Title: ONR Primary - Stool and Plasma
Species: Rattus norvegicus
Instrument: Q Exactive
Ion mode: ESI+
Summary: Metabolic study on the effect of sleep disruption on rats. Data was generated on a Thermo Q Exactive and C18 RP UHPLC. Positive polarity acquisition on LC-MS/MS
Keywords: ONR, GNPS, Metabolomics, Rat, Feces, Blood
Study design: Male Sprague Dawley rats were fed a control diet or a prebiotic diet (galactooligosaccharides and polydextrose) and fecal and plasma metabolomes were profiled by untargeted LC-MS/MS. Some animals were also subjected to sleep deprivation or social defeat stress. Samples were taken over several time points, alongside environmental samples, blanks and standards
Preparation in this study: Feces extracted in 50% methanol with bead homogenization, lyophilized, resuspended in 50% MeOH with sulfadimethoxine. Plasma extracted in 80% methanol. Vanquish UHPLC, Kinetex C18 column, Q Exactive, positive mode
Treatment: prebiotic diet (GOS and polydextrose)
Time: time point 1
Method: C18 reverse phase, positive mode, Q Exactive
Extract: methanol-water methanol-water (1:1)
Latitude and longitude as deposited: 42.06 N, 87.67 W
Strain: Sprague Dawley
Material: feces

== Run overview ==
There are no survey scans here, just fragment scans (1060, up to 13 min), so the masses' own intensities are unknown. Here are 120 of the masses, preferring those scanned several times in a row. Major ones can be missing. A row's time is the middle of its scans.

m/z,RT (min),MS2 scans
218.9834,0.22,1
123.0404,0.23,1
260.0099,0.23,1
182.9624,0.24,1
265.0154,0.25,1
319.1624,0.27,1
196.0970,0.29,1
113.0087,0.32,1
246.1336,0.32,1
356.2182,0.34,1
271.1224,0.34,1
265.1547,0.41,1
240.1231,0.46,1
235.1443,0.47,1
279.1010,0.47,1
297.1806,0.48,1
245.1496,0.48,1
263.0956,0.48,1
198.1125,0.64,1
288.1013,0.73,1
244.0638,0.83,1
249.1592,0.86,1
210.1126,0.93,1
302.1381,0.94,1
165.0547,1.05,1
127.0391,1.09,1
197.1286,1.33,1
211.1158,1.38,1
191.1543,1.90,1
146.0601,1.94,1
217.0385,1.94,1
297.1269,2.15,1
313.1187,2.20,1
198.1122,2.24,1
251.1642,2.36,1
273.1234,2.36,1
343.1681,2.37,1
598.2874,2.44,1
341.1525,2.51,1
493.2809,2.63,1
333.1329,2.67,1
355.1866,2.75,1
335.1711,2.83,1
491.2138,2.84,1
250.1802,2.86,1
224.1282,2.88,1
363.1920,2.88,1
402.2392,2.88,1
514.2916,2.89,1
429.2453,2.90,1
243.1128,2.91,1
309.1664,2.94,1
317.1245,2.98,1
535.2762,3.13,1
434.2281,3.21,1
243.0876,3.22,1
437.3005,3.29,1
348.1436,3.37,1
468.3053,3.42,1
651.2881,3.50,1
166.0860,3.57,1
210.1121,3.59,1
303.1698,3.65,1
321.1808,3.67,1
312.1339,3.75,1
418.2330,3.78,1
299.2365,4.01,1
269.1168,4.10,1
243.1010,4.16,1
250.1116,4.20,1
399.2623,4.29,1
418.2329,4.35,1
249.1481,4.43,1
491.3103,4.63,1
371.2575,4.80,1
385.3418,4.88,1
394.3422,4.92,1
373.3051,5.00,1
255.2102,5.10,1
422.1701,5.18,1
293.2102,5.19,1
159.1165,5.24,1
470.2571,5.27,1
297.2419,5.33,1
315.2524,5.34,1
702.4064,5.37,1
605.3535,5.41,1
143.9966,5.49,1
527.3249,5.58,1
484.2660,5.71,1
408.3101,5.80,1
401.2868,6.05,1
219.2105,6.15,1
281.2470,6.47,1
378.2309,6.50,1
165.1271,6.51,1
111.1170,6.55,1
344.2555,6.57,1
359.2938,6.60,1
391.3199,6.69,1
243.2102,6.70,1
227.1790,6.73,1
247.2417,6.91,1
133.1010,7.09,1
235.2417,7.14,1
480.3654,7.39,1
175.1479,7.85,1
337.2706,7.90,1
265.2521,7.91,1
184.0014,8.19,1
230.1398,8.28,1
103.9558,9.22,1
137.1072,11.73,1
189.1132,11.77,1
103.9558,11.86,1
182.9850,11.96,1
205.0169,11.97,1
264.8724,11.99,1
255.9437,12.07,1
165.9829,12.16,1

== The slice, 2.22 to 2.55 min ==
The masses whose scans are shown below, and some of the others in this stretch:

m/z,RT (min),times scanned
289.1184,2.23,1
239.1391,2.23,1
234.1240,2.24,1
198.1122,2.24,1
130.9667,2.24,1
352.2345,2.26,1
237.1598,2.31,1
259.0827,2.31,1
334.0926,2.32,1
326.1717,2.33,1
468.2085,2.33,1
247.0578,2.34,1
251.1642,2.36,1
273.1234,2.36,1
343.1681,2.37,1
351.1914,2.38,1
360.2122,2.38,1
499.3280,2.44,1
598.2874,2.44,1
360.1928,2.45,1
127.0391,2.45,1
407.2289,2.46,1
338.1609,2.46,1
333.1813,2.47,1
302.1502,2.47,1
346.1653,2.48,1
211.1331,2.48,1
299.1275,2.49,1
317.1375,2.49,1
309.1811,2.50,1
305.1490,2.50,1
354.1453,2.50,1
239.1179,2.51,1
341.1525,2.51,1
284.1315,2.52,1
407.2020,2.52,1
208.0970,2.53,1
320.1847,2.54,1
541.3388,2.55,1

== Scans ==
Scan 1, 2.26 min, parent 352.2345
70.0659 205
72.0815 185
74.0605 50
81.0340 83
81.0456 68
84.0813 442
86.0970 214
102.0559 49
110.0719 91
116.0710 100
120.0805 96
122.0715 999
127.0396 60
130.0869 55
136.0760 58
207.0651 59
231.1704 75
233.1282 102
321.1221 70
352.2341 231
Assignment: Low-mass fragments fit 122.0715 C6H8N3+, 86.0970 C5H12N+, 84.0813 C5H10N+, 72.0815 C4H10N+, 70.0659 C4H8N+. Commonly read as 86.0970 (leucine or isoleucine immonium), 84.0813 (lysine or pipecolate immonium), 70.0659 (proline immonium), though other structures fit. Formula candidates: C17H30N5O3+, score 0.28. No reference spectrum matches.

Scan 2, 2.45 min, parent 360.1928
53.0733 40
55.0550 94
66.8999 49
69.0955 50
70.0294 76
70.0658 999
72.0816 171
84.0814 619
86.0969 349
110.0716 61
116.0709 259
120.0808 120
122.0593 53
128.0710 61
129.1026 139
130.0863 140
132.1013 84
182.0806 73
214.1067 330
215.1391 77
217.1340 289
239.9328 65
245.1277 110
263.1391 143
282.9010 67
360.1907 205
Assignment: Ion C19H26N3O4+, likely [M+H]+ of C19H25N3O4; structure open.
Candidates for C19H25N3O4 [M+H]+, with the chance of each:
- Pro-Phe-Pro, O=C(NC(Cc1ccccc1)C(=O)N1CCCC1C(=O)O)C1CCCN1 49%
- Phe-Pro-Pro, NC(Cc1ccccc1)C(=O)N1CCCC1C(=O)N1CCCC1C(=O)O 6%
- something else 45%

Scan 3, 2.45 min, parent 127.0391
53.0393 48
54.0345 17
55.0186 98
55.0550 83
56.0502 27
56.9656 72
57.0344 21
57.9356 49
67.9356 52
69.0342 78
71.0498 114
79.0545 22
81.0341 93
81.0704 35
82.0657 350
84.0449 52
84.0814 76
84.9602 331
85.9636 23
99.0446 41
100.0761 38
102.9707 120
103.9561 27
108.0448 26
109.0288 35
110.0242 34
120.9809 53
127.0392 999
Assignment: Mass differences fit CO to 99.0446, CH2O2 to 81.0341, C2H2O3 to 53.0393. Low-mass fragments fit 81.0341 C5H5O+, 71.0498 C4H7O+, 69.0342 C4H5O+, 55.0550 C4H7+, 55.0186 C3H3O+. No confident formula. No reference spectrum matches.

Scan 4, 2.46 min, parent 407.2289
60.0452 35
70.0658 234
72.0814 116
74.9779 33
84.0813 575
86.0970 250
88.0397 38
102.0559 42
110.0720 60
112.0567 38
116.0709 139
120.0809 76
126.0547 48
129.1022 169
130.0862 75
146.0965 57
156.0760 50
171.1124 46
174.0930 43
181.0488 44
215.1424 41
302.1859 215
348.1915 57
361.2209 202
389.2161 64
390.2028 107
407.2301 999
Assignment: Mass differences fit NH3 to 390.2028. Ion formula probably C20H31N4O5+. This ion alone may not settle the call.

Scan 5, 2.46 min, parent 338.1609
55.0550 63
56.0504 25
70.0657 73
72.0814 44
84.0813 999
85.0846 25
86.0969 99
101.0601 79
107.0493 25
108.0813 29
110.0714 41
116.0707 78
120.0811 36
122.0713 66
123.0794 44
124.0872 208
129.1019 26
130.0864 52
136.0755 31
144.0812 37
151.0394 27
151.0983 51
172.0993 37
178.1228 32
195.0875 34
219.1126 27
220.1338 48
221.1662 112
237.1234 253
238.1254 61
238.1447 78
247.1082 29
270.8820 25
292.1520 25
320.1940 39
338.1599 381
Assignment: Low-mass fragments fit 124.0872 C6H10N3+, 116.0707 C5H10NO2+, 101.0601 C5H9O2+, 86.0969 C5H12N+, 84.0813 C5H10N+. Commonly read as 84.0813 (lysine or pipecolate immonium), though other structures fit. Formula candidates: C18H20N5O2+, score 0.40. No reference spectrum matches.

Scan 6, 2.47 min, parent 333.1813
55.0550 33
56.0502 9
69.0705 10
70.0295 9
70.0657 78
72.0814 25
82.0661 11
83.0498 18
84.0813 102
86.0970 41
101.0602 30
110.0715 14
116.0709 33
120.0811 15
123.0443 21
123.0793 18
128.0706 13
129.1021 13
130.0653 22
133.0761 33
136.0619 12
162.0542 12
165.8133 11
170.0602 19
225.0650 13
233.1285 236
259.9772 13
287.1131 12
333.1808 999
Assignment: Low-mass fragments fit 133.0761 C8H9N2+, 86.0970 C5H12N+, 84.0813 C5H10N+, 70.0657 C4H8N+, 55.0550 C4H7+. Commonly read as 86.0970 (leucine or isoleucine immonium), 84.0813 (lysine or pipecolate immonium), 70.0657 (proline immonium), though other structures fit. Formula candidates: C18H25N2O4+, score 0.23. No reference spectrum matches.

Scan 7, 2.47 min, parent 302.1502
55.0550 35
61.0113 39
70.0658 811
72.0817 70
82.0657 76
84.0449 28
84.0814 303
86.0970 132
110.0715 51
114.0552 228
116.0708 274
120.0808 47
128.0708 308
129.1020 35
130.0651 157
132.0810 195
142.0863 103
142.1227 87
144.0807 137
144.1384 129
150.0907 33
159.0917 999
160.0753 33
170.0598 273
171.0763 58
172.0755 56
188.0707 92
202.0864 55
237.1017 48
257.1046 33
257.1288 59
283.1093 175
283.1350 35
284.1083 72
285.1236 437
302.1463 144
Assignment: Mass differences fit NH3 to 285.1236. [M+H]+ of C16H19N3O3; probably trp-pro, NC(Cc1c[nH]c2ccccc12)C(=O)N1CCCC1C(=O)O or a near isomer. Class: Carboxylic acids and derivatives.

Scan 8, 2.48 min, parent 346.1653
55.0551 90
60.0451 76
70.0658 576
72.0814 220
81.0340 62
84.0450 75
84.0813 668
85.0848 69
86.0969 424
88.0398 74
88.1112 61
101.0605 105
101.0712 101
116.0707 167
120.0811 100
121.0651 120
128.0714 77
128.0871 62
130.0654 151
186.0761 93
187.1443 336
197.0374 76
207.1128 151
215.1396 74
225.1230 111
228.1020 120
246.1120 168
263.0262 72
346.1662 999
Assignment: Low-mass fragments fit 116.0707 C5H10NO2+, 86.0969 C5H12N+, 84.0813 C5H10N+, 72.0814 C4H10N+, 70.0658 C4H8N+. Commonly read as 86.0969 (leucine or isoleucine immonium), 84.0813 (lysine or pipecolate immonium), 70.0658 (proline immonium), though other structures fit. No confident formula. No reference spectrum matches.

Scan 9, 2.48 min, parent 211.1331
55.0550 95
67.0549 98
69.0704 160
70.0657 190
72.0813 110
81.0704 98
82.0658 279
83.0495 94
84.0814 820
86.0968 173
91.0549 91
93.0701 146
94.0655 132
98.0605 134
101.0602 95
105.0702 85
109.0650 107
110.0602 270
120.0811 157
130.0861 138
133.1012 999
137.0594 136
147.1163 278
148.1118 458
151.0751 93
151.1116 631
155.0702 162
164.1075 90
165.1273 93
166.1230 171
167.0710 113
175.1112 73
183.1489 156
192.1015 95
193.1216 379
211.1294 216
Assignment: Mass differences fit C4H8 to 155.0702, C2H4O2 to 151.1116. Low-mass fragments fit 166.1230 C10H16NO+, 148.1118 C10H14N+, 133.1012 C10H13+, 86.0968 C5H12N+, 69.0704 C5H9+. Commonly read as 86.0968 (leucine or isoleucine immonium), though other structures fit. No confident formula. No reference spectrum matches.

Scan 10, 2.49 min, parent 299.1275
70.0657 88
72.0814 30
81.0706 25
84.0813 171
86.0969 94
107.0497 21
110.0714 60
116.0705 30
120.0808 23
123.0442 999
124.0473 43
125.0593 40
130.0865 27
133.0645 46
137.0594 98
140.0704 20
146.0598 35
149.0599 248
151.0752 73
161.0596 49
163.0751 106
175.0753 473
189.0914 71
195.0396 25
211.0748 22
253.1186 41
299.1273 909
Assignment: Low-mass fragments fit 123.0442 C7H7O2+, 110.0714 C5H8N3+, 86.0969 C5H12N+, 84.0813 C5H10N+, 70.0657 C4H8N+. Commonly read as 84.0813 (lysine or pipecolate immonium), though other structures fit. No confident formula. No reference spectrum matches.

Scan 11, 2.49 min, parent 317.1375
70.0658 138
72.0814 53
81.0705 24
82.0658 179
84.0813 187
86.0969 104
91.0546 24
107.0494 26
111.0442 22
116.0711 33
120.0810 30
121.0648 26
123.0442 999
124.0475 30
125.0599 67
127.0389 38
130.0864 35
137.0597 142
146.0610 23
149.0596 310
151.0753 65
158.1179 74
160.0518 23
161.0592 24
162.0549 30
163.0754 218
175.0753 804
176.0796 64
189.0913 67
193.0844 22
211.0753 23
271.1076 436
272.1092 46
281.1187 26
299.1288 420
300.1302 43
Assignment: Mass differences fit H2O to 299.1288. Low-mass fragments fit 123.0442 C7H7O2+, 86.0969 C5H12N+, 84.0813 C5H10N+, 82.0658 C5H8N+, 70.0658 C4H8N+. Commonly read as 84.0813 (lysine or pipecolate immonium), though other structures fit. No confident formula. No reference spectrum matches.

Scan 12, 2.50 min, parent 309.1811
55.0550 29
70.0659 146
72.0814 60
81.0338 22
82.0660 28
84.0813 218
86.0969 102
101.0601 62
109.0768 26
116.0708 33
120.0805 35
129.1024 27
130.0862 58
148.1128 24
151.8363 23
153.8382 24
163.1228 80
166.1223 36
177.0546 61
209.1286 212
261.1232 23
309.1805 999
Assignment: Mass differences fit C6H10O4 to 163.1228. Ion formula probably C16H25N2O4+. A better scan would help confirm this.

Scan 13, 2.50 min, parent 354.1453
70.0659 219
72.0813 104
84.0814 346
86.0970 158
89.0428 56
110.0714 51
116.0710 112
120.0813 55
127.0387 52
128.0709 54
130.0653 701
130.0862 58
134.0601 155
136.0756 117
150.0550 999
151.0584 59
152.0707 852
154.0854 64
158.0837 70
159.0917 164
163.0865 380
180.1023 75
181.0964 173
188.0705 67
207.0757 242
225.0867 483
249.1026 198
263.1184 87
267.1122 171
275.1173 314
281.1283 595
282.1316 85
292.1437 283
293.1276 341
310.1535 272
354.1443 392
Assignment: Ion C19H20N3O4+, likely [M+H]+ of C19H19N3O4; structure open.
Candidates for C19H19N3O4 [M+H]+, with the chance of each:
- Cc1ncc(CO)c(C2NC(C(=O)O)Cc3c2[nH]c2ccccc32)c1O 46%
- Cc1ncc(CO)c(C=NC(Cc2c[nH]c3ccccc23)C(=O)O)c1O 9%
- O=C(O)C1=CC(=CC=NC(Cc2c[nH]c3ccccc23)C(=O)O)CCN1 3%
- something else 42%

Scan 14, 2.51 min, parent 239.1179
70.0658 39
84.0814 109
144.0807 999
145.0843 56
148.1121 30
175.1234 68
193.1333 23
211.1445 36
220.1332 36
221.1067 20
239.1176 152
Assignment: Ion formula probably C15H15N2O+. The call may need more than this one scan.

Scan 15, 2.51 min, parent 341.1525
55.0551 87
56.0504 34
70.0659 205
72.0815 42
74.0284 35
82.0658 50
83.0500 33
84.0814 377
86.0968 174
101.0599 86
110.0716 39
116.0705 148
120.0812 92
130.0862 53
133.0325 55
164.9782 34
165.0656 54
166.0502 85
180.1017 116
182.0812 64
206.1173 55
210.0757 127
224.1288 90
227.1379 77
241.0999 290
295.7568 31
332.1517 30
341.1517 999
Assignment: Low-mass fragments fit 120.0812 C8H10N+, 116.0705 C5H10NO2+, 86.0968 C5H12N+, 84.0814 C5H10N+, 70.0659 C4H8N+. Commonly read as 120.0812 (phenylalanine immonium), 86.0968 (leucine or isoleucine immonium), 84.0814 (lysine or pipecolate immonium), though other structures fit. Formula candidates: C16H25N2O4S+, score 0.57. If right, neutral C16H24N2O4S, [M+H]+. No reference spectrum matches.

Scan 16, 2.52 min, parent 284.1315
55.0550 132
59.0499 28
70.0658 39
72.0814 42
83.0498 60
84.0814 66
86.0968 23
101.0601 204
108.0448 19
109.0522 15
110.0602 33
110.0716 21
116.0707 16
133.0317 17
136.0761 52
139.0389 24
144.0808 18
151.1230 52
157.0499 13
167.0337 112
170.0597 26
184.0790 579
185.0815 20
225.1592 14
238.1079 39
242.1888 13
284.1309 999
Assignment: Low-mass fragments fit 136.0761 C8H10NO+, 101.0601 C5H9O2+, 84.0814 C5H10N+, 83.0498 C5H7O+, 55.0550 C4H7+. Formula candidates: C14H22NO3S+, score 0.75. If right, neutral C14H21NO3S, [M+H]+. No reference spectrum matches.

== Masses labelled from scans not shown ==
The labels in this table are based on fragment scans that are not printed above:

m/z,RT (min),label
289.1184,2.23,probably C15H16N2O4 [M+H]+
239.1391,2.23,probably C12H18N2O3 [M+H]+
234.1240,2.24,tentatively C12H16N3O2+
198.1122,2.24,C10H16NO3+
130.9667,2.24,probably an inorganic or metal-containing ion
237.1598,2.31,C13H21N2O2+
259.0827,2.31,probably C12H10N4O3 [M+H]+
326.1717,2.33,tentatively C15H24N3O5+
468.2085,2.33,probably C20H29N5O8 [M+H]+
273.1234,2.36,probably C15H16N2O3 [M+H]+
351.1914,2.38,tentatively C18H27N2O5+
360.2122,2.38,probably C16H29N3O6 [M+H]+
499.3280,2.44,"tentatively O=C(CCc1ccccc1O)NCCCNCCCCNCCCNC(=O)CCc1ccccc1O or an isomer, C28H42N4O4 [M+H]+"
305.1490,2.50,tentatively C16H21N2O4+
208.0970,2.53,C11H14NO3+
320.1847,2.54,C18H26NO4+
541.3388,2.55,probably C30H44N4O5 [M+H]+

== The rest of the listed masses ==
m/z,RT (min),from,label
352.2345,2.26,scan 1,unknown
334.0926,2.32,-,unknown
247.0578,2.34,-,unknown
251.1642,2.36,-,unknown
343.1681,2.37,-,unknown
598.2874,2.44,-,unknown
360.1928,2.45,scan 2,probably C19H25N3O4 [M+H]+
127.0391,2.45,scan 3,unknown
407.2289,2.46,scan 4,tentatively C20H31N4O5+
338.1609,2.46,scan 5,unknown
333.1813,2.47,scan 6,unknown
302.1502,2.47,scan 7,"likely trp-pro or an isomer, C16H19N3O3 [M+H]+"
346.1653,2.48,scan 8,unknown
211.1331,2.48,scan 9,unknown
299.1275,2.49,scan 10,unknown
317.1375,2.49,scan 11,unknown
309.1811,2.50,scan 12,tentatively C16H25N2O4+
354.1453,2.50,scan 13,probably C19H19N3O4 [M+H]+
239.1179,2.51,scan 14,tentatively C15H15N2O+
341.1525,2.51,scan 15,unknown
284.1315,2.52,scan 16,unknown
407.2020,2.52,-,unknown